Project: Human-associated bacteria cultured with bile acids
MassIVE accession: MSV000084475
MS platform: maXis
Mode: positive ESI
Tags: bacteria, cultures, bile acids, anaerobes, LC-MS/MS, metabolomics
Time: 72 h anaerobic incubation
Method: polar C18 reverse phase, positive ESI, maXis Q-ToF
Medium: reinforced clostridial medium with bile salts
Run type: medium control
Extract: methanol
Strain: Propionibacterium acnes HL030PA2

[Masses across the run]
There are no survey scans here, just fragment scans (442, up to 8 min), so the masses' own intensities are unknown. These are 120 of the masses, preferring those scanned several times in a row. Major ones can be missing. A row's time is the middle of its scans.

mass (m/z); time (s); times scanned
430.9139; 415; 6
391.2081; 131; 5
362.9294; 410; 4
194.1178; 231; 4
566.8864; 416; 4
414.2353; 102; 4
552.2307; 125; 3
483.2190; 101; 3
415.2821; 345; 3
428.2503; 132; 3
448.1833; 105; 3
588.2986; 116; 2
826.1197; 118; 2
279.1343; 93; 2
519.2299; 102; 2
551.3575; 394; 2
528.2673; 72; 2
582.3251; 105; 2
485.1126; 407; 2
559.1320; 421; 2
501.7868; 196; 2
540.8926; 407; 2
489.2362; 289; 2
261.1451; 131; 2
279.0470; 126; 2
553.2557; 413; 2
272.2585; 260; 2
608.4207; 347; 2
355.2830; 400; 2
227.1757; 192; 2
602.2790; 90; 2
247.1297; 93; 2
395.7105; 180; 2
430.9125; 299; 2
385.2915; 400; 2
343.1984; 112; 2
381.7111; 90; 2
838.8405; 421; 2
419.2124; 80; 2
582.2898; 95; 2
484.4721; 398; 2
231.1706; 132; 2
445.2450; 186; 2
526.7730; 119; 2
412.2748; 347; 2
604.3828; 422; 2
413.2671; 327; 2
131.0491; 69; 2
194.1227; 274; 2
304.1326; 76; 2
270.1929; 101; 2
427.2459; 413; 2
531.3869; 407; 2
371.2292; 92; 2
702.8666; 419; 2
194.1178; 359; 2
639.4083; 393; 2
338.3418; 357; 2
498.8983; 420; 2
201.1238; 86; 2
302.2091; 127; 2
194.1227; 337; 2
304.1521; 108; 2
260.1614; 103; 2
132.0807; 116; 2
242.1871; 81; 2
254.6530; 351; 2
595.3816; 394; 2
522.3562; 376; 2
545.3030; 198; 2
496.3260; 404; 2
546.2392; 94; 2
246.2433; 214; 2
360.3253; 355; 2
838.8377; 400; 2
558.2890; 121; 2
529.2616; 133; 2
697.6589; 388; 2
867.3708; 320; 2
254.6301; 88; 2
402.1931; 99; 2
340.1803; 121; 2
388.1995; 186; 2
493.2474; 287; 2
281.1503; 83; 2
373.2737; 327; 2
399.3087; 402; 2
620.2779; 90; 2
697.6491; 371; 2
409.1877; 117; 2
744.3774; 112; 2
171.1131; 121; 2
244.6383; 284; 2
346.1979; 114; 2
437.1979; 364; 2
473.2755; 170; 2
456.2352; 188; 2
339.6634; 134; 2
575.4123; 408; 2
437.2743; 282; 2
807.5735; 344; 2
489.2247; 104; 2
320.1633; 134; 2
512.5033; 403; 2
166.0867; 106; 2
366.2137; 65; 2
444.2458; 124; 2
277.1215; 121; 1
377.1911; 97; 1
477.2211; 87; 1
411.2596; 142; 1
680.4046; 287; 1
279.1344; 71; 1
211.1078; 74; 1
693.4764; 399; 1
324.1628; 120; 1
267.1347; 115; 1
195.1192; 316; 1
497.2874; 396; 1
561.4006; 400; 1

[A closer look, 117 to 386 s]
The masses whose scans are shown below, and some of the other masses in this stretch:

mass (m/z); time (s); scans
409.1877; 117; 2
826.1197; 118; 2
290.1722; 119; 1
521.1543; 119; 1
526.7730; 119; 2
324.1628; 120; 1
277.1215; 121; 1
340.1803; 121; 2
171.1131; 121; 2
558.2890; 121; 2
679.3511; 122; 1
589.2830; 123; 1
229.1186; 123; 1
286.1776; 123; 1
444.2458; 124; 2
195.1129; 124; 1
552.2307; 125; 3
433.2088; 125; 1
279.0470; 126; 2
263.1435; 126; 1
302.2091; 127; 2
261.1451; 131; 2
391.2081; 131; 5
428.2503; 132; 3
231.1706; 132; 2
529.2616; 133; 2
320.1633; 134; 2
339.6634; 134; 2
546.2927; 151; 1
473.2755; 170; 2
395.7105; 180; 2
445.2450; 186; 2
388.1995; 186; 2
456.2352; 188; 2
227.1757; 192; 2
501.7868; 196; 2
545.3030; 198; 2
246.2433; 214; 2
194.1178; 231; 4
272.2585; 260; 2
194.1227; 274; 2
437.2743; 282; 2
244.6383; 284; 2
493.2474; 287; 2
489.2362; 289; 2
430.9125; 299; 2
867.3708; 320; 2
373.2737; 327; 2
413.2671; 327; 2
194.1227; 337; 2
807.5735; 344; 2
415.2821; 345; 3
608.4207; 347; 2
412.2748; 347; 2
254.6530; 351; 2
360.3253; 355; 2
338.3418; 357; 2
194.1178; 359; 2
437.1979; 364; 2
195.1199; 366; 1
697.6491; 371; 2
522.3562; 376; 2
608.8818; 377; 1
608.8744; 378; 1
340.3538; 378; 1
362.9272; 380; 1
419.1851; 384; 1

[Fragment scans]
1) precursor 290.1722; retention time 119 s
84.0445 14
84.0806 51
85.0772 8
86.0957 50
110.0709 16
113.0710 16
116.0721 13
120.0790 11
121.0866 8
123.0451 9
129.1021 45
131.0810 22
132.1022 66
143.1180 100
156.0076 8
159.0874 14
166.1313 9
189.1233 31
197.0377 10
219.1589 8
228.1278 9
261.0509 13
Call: Likely formula C12H23N3O5 ([M+H]+, ion C12H24N3O5+). (p = 0.73).
Peaks:
- 84.0445: C4H6NO+
- 84.0806: C5H10N+
- 86.0957: C5H12N+
- 110.0709: C5H8N3+ (loss of C7H16O5)
- 113.0710: C5H9N2O+ (loss of C7H15NO4)
- 121.0866: C5H13O3+ (loss of C7H11N3O2)
- 129.1021: C6H13N2O+ (loss of C6H11NO4)
- 131.0810: C5H11N2O2+ (loss of C7H13NO3)
- 132.1022: C6H14NO2+ (loss of C6H10N2O3)
- 143.1180: C7H15N2O+ (loss of C5H9NO4)
- 189.1233: C8H17N2O3+ (loss of C4H7NO2)
- 219.1589: C11H23O4+ (loss of CHN3O)
Structure candidates for C12H23N3O5 [M+H]+, most likely first:
- Thr-Gly-Ile, CCC(C)C(NC(=O)CNC(=O)C(N)C(C)O)C(=O)O: 0.06
- Thr-Gly-Leu, CC(C)CC(NC(=O)CNC(=O)C(N)C(C)O)C(=O)O: 0.05
- not listed: 0.89

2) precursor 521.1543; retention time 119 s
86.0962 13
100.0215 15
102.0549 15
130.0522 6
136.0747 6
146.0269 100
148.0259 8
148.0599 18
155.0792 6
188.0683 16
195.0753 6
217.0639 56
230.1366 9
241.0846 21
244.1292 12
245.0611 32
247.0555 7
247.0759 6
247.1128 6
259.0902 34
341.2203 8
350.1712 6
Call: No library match. No formula scored well. Low-mass fragments fit 102.0549 C4H8NO2+, 86.0962 C5H12N+.

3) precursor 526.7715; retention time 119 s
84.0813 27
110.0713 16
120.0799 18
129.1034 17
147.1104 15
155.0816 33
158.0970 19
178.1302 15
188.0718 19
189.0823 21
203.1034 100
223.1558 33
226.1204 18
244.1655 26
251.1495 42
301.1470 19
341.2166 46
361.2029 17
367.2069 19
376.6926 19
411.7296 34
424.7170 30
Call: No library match. No formula scored well. Low-mass fragments fit 158.0970 C11H12N+, 120.0799 C8H10N+, 84.0813 C5H10N+. Often a marker: 120.0799 (phenylalanine immonium), 84.0813 (lysine or pipecolate immonium); isomers are possible.

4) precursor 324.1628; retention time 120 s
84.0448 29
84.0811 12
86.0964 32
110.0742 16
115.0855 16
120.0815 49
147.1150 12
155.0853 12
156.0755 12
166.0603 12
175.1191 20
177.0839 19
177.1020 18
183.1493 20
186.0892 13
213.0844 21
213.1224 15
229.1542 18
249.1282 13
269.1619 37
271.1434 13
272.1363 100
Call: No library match. No formula scored well. Low-mass fragments fit 120.0815 C8H10N+, 86.0964 C5H12N+, 84.0811 C5H10N+, 84.0448 C4H6NO+. Often a marker: 120.0815 (phenylalanine immonium), 86.0964 (leucine or isoleucine immonium), 84.0448 (glutamate or glutamine fragment); isomers are possible.

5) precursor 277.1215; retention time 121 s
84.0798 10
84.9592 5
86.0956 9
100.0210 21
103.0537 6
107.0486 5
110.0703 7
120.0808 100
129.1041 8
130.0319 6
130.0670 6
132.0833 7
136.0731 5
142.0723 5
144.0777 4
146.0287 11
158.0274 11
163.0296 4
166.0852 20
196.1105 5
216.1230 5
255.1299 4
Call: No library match. Formula candidates: C11H21N2O4S+, score 0.41. Low-mass fragments fit 120.0808 C8H10N+, 110.0703 C5H8N3+, 103.0537 C8H7+, 86.0956 C5H12N+, 84.0798 C5H10N+. Often a marker: 120.0808 (phenylalanine immonium); isomers are possible.

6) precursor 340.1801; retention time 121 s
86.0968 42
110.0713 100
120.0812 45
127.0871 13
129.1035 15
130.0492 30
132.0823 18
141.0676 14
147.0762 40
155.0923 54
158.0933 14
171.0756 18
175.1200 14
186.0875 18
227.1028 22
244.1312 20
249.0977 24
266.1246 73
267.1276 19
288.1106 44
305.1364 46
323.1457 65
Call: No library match. No formula scored well. Low-mass fragments fit 155.0923 C6H11N4O+, 130.0492 C5H8NO3+, 127.0871 C6H11N2O+, 120.0812 C8H10N+, 86.0968 C5H12N+. Often a marker: 120.0812 (phenylalanine immonium), 86.0968 (leucine or isoleucine immonium); isomers are possible.

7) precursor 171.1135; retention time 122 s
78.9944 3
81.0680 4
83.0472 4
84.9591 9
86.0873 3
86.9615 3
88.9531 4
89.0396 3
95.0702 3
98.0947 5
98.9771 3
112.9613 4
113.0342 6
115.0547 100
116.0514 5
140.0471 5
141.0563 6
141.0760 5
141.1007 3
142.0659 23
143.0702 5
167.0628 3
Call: Ion formula probably C8H15N2O2+. Much of the strong signal is not assigned to this ion.

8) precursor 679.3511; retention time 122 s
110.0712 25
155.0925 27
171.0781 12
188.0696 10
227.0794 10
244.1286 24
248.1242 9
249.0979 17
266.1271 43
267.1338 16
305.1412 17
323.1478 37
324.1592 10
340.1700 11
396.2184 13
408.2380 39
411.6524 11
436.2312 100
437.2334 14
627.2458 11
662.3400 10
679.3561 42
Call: Ion formula probably C29H47N10O9+. (p = 0.58).
Peaks:
- 110.0712: C5H8N3+
- 155.0925: C6H11N4O+
- 171.0781: C10H9N3+•
- 188.0696: C11H10NO2+
- 227.0794: C9H7N8+
- 244.1286: C10H18N3O4+
- 324.1592: C20H22NO3+
- 679.3561: precursor
Structure candidates for C29H46N10O9 [M+H]+, most likely first:
- CC(C)CC(NC(=O)CNC(=O)C(CCC(N)=O)NC(=O)C(N)Cc1cnc[nH]1)C(=O)N1CCCC1C(=O)NC(CCC(N)=O)C(=O)O: 0.39
- not listed: 0.61

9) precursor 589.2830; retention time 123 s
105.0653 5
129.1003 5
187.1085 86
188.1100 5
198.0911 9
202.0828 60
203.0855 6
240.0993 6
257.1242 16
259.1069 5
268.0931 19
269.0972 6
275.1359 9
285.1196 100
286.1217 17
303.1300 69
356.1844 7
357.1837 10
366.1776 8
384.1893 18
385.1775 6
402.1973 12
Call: Ion formula probably C24H41N6O11+. The call may need more than this one scan. (p = 0.60).
Peaks:
- 105.0653: C3H9N2O2+
- 187.1085: C8H15N2O3+
- 198.0911: C13H12NO+
- 202.0828: C7H12N3O4+
- 259.1069: C14H15N2O3+
- 268.0931: C11H14N3O5+
- 285.1196: C11H17N4O5+
- 356.1844: C21H26NO4+
- 385.1775: C21H25N2O5+

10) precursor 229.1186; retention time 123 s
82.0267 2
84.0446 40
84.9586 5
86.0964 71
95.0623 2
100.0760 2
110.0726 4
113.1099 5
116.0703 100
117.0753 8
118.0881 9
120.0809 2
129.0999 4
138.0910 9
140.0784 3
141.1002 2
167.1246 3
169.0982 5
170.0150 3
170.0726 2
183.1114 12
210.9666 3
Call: Likely formula C10H16N2O4 ([M+H]+, ion C10H17N2O4+). (p = 0.77). Likely class: Carboxylic acids and derivatives.
Peaks:
- 84.0446: C4H6NO+ (loss of C6H11NO3)
- 86.0964: C5H12N+ (loss of C5H5NO4)
- 116.0703: C5H10NO2+ (loss of C5H7NO2)
- 138.0910: C8H12NO+ (loss of C2H5NO3)

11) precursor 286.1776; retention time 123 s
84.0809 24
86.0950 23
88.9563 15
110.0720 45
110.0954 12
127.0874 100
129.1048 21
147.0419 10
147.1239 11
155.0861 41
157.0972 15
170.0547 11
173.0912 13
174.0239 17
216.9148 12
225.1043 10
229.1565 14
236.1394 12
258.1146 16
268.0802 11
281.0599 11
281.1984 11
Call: Likely formula C13H23N3O4 ([M+H]+, ion C13H24N3O4+). This scan alone may not settle the call. (p = 0.80).
Peaks:
- 84.0809: C5H10N+
- 110.0720: C5H8N3+ (loss of C8H16O4)
- 110.0954: C7H12N+ (loss of C6H12N2O4)
- 127.0874: C6H11N2O+ (loss of C7H13NO3)
- 155.0861: C12H11+
- 157.0972: C7H13N2O2+ (loss of C6H11NO2)
- 173.0912: C7H13N2O3+ (loss of C6H11NO)
- 236.1394: C12H18N3O2+
Structure candidates for C13H23N3O4 [M+H]+, most likely first:
- Gly-Pro-Ile, CCC(C)C(NC(=O)C1CCCN1C(=O)CN)C(=O)O: 0.12
- Gly-Pro-Leu, CC(C)CC(NC(=O)C1CCCN1C(=O)CN)C(=O)O: 0.09
- Gly-Ile-Pro, CCC(C)C(NC(=O)CN)C(=O)N1CCCC1C(=O)O: 0.03
- not listed: 0.76

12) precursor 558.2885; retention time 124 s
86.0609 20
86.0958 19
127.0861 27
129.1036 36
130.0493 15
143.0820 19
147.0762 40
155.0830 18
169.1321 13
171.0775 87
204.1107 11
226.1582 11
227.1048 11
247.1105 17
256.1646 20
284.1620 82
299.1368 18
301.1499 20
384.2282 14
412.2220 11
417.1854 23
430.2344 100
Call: Likely formula C23H39N7O9 ([M+H]+, ion C23H40N7O9+). (p = 0.91).
Peaks:
- 86.0609: C4H8NO+
- 86.0958: C5H12N+
- 127.0861: C6H11N2O+
- 130.0493: C5H8NO3+
- 143.0820: C6H11N2O2+
- 147.0762: C5H11N2O3+
- 226.1582: C16H20N+
- 247.1105: C18H15O+
- 256.1646: C12H22N3O3+
- 284.1620: C14H18N7+
- 417.1854: C18H29N2O9+ (loss of C5H11N5)
- 430.2344: C21H30N6O4+•

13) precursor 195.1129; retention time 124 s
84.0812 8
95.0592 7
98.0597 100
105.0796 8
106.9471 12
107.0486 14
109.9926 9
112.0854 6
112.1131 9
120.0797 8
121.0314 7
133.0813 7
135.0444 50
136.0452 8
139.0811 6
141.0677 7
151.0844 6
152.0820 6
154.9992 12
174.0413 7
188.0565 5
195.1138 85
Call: Ion formula C10H15N2O2+; adduct and structure open. This scan alone may not settle the call. (p = 0.92).
Peaks:
- 84.0812: C5H10N+ (loss of C5H5NO2)
- 98.0597: C5H8NO+ (loss of C5H7NO)
- 107.0486: C7H7O+ (loss of C3H8N2O)
- 120.0797: C8H10N+ (loss of C2H5NO2)
- 135.0444: C8H7O2+ (loss of C2H8N2)
- 195.1138: precursor

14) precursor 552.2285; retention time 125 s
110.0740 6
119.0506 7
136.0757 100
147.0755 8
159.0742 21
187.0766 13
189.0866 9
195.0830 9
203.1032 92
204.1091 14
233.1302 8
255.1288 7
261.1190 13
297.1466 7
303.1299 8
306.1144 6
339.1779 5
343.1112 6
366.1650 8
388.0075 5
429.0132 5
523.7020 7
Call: Likely formula C24H33N5O10 ([M+H]+, ion C24H34N5O10+). This scan alone may not settle the call. (p = 0.90).
Peaks:
- 136.0757: C8H10NO+
- 147.0755: C5H11N2O3+
- 189.0866: C7H13N2O4+
- 203.1032: C8H15N2O4+
- 255.1288: C7H19N4O6+
- 261.1190: C9H17N4O5+
- 306.1144: C7H20N3O10+
- 366.1650: C17H24N3O6+ (loss of C7H10N2O4)
Structure candidates for C24H33N5O10 [M+H]+, most likely first:
- CC(NC(=O)C(N)CC(=O)O)C(=O)NC(Cc1ccc(O)cc1)C(=O)N1CCCC1C(=O)NC(CO)C(=O)O: 0.49
- not listed: 0.51

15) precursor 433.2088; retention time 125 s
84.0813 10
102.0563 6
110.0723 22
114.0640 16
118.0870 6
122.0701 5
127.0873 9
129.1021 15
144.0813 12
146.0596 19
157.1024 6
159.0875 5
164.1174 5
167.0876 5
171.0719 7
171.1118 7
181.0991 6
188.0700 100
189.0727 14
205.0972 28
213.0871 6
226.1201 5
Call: Likely formula C21H28N4O6 ([M+H]+, ion C21H29N4O6+). This scan alone may not settle the call. (p = 0.76).
Peaks:
- 84.0813: C5H10N+
- 118.0870: C5H12NO2+
- 127.0873: C6H11N2O+
- 129.1021: C6H13N2O+
- 144.0813: C10H10N+
- 146.0596: C9H8NO+
- 159.0875: C5H11N4O2+
- 164.1174: C9H14N3+
- 171.1118: C8H15N2O2+
- 188.0700: C11H10NO2+
- 205.0972: C11H13N2O2+
- 213.0871: C9H13N2O4+

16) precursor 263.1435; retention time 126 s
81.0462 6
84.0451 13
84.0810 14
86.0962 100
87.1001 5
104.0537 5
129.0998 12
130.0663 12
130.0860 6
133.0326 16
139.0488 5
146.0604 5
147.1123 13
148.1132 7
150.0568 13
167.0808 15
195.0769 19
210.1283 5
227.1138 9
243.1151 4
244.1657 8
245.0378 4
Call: Likely formula C11H22N2O3S ([M+H]+, ion C11H23N2O3S+). (p = 0.80). Likely class: Carboxylic acids and derivatives.
Peaks:
- 84.0451: C4H6NO+ (loss of C7H17NO2S)
- 84.0810: C5H10N+ (loss of C6H13NO3S)
- 86.0962: C5H12N+ (loss of C6H11NO3S)
- 104.0537: C4H10NS+ (loss of C7H13NO3)
- 130.0860: C6H12NO2+ (loss of C5H11NOS)
- 133.0326: C5H9O2S+ (loss of C6H14N2O)
- 147.1123: C6H15N2O2+ (loss of C5H8OS)
- 167.0808: C8H11N2O2+

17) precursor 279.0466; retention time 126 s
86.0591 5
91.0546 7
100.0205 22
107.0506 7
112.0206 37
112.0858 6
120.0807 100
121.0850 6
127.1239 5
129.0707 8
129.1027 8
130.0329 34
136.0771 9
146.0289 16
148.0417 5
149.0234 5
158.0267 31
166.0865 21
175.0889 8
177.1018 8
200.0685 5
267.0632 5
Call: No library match. Formula candidates: C9H15N2O4S2+, score 0.19. Low-mass fragments fit 91.0546 C7H7+, 86.0591 C4H8NO+.

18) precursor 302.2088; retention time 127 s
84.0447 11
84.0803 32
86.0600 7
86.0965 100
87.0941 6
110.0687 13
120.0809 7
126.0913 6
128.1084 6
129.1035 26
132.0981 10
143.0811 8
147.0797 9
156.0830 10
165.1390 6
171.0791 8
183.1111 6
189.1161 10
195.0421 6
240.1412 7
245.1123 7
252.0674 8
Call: Ion formula probably C14H28N3O4+. This scan alone may not settle the call. (p = 0.81).
Peaks:
- 84.0447: C4H6NO+
- 84.0803: C5H10N+
- 86.0600: C4H8NO+
- 86.0965: C5H12N+
- 120.0809: C8H10N+
- 126.0913: C7H12NO+ (loss of C7H16N2O3)
- 143.0811: C6H11N2O2+ (loss of C8H17NO2)
- 147.0797: C10H11O+
- 165.1390: C10H17N2+ (loss of C4H11NO4)
Structure candidates for C14H27N3O4 [M+H]+, most likely first:
- Leu-Gly-Ile, CCC(C)C(NC(=O)CNC(=O)C(N)CC(C)C)C(=O)O: 0.11
- Gly-Ile-Ile, CCC(C)C(NC(=O)C(NC(=O)CN)C(C)CC)C(=O)O: 0.07
- Leu-Ile-Gly, CCC(C)C(NC(=O)C(N)CC(C)C)C(=O)NCC(=O)O: 0.07
- Ile-Gly-Ile, CCC(C)C(N)C(=O)NCC(=O)NC(C(=O)O)C(C)CC: 0.06
- CC(C)CC(N)C(=O)NCC(=O)NC(CC(C)C)C(=O)O: 0.04
- not listed: 0.65

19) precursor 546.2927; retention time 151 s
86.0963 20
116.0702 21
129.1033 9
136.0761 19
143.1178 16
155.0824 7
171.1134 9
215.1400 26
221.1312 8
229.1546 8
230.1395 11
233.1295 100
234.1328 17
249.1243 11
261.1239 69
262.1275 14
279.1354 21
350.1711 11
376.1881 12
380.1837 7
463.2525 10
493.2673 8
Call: Likely formula C27H39N5O7 ([M+H]+, ion C27H40N5O7+). (p = 0.94). Likely class: Polypeptides.
Peaks:
- 86.0963: C5H12N+
- 116.0702: C5H10NO2+
- 136.0761: C8H10NO+
- 143.1178: C7H15N2O+
- 171.1134: C8H15N2O2+
- 215.1400: C10H19N2O3+
- 221.1312: C17H17+
- 229.1546: C11H21N2O3+
- 233.1295: C13H17N2O2+
- 249.1243: C13H17N2O3+
- 261.1239: C14H17N2O3+
- 279.1354: C17H17N3O+•
- 350.1711: C17H24N3O5+ (loss of C10H16N2O2)
- 463.2525: C23H35N4O6+ (loss of C4H5NO)

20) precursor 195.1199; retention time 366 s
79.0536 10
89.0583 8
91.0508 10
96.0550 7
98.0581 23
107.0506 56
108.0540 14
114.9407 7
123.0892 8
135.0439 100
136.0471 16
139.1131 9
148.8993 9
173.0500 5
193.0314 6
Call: Ion formula probably C11H16NO2+. The selected precursor is its M+1 isotope peak.

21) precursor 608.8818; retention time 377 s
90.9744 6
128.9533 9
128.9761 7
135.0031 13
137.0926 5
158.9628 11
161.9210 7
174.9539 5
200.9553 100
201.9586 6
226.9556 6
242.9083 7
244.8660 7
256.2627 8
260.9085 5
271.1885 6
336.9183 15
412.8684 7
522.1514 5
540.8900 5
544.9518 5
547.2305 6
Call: Likely inorganic or metal-containing ion. (p = 0.65)

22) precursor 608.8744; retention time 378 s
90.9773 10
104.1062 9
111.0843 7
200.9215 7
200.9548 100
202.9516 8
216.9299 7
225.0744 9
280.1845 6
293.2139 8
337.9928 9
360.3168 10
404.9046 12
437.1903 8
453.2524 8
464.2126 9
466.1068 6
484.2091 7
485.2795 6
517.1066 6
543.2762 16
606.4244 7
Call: Likely inorganic or metal-containing ion. This scan alone may not settle the call. (p = 0.71)

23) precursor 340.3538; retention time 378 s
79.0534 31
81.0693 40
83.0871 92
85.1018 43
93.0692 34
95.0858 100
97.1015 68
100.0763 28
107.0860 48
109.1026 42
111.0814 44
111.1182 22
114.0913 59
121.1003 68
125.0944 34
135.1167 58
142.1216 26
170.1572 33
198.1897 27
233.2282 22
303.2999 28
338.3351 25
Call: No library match. No formula scored well. Low-mass fragments fit 135.1167 C10H15+, 121.1003 C9H13+, 107.0860 C8H11+, 100.0763 C5H10NO+, 97.1015 C7H13+, 95.0858 C7H11+, 93.0692 C7H9+, 85.1018 C6H13+, 81.0693 C6H9+, 79.0534 C6H7+.

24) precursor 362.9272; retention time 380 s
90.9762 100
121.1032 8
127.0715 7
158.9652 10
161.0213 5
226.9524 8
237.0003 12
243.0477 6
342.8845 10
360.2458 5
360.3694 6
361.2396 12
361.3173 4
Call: Likely salt cluster ion. (p = 0.80)

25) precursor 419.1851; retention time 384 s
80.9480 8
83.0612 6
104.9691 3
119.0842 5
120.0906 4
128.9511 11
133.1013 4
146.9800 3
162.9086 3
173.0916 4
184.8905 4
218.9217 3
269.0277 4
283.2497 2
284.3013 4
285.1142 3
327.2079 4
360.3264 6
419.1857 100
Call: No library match. No formula scored well. Low-mass fragments fit 173.0916 C7H13N2O3+, 133.1013 C10H13+, 83.0612 C4H7N2+.

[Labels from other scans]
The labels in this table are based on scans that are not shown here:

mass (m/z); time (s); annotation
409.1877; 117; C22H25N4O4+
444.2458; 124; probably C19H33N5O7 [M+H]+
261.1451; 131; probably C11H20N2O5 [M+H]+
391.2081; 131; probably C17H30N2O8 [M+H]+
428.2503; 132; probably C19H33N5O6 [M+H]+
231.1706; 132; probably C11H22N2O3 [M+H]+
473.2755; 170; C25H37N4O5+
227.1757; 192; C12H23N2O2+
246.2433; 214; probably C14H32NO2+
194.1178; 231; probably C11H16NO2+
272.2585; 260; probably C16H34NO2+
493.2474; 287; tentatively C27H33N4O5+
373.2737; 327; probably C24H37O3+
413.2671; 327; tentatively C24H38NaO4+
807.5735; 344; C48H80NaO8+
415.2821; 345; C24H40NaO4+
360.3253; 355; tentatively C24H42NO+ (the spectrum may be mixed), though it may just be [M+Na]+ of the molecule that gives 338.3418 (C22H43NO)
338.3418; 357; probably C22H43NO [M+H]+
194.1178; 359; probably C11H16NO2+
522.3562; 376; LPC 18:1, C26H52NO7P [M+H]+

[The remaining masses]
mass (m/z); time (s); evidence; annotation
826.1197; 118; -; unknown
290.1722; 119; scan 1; probably C12H23N3O5 [M+H]+
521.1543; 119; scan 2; unknown
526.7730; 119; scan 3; unknown
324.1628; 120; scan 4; unknown
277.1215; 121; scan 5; unknown
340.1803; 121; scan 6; unknown
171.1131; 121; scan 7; tentatively C8H15N2O2+ (the spectrum may be mixed)
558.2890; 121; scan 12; probably C23H39N7O9 [M+H]+
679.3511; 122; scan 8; tentatively C29H47N10O9+
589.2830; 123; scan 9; tentatively C24H41N6O11+
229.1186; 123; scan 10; probably C10H16N2O4 [M+H]+
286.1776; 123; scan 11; probably C13H23N3O4 [M+H]+
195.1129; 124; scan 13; probably C10H15N2O2+
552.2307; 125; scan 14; probably C24H33N5O10 [M+H]+
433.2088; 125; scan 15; probably C21H28N4O6 [M+H]+
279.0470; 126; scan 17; unknown
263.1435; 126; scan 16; probably C11H22N2O3S [M+H]+
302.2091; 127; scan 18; tentatively C14H28N3O4+
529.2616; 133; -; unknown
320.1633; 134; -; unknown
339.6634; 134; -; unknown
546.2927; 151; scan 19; probably C27H39N5O7 [M+H]+
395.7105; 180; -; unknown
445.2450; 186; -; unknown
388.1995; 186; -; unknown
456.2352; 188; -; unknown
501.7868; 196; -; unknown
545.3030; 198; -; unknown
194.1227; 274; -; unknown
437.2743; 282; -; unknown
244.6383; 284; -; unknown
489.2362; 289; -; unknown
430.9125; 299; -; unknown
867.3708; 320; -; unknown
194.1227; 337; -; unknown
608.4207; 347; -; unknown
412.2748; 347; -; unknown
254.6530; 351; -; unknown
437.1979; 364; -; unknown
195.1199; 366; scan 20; perhaps an isotope peak of C11H16NO2+
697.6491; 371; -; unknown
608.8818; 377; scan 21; probably an inorganic or metal-containing ion
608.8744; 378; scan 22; probably an inorganic or metal-containing ion
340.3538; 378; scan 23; unknown
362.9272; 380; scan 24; probably a salt cluster ion
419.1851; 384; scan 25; unknown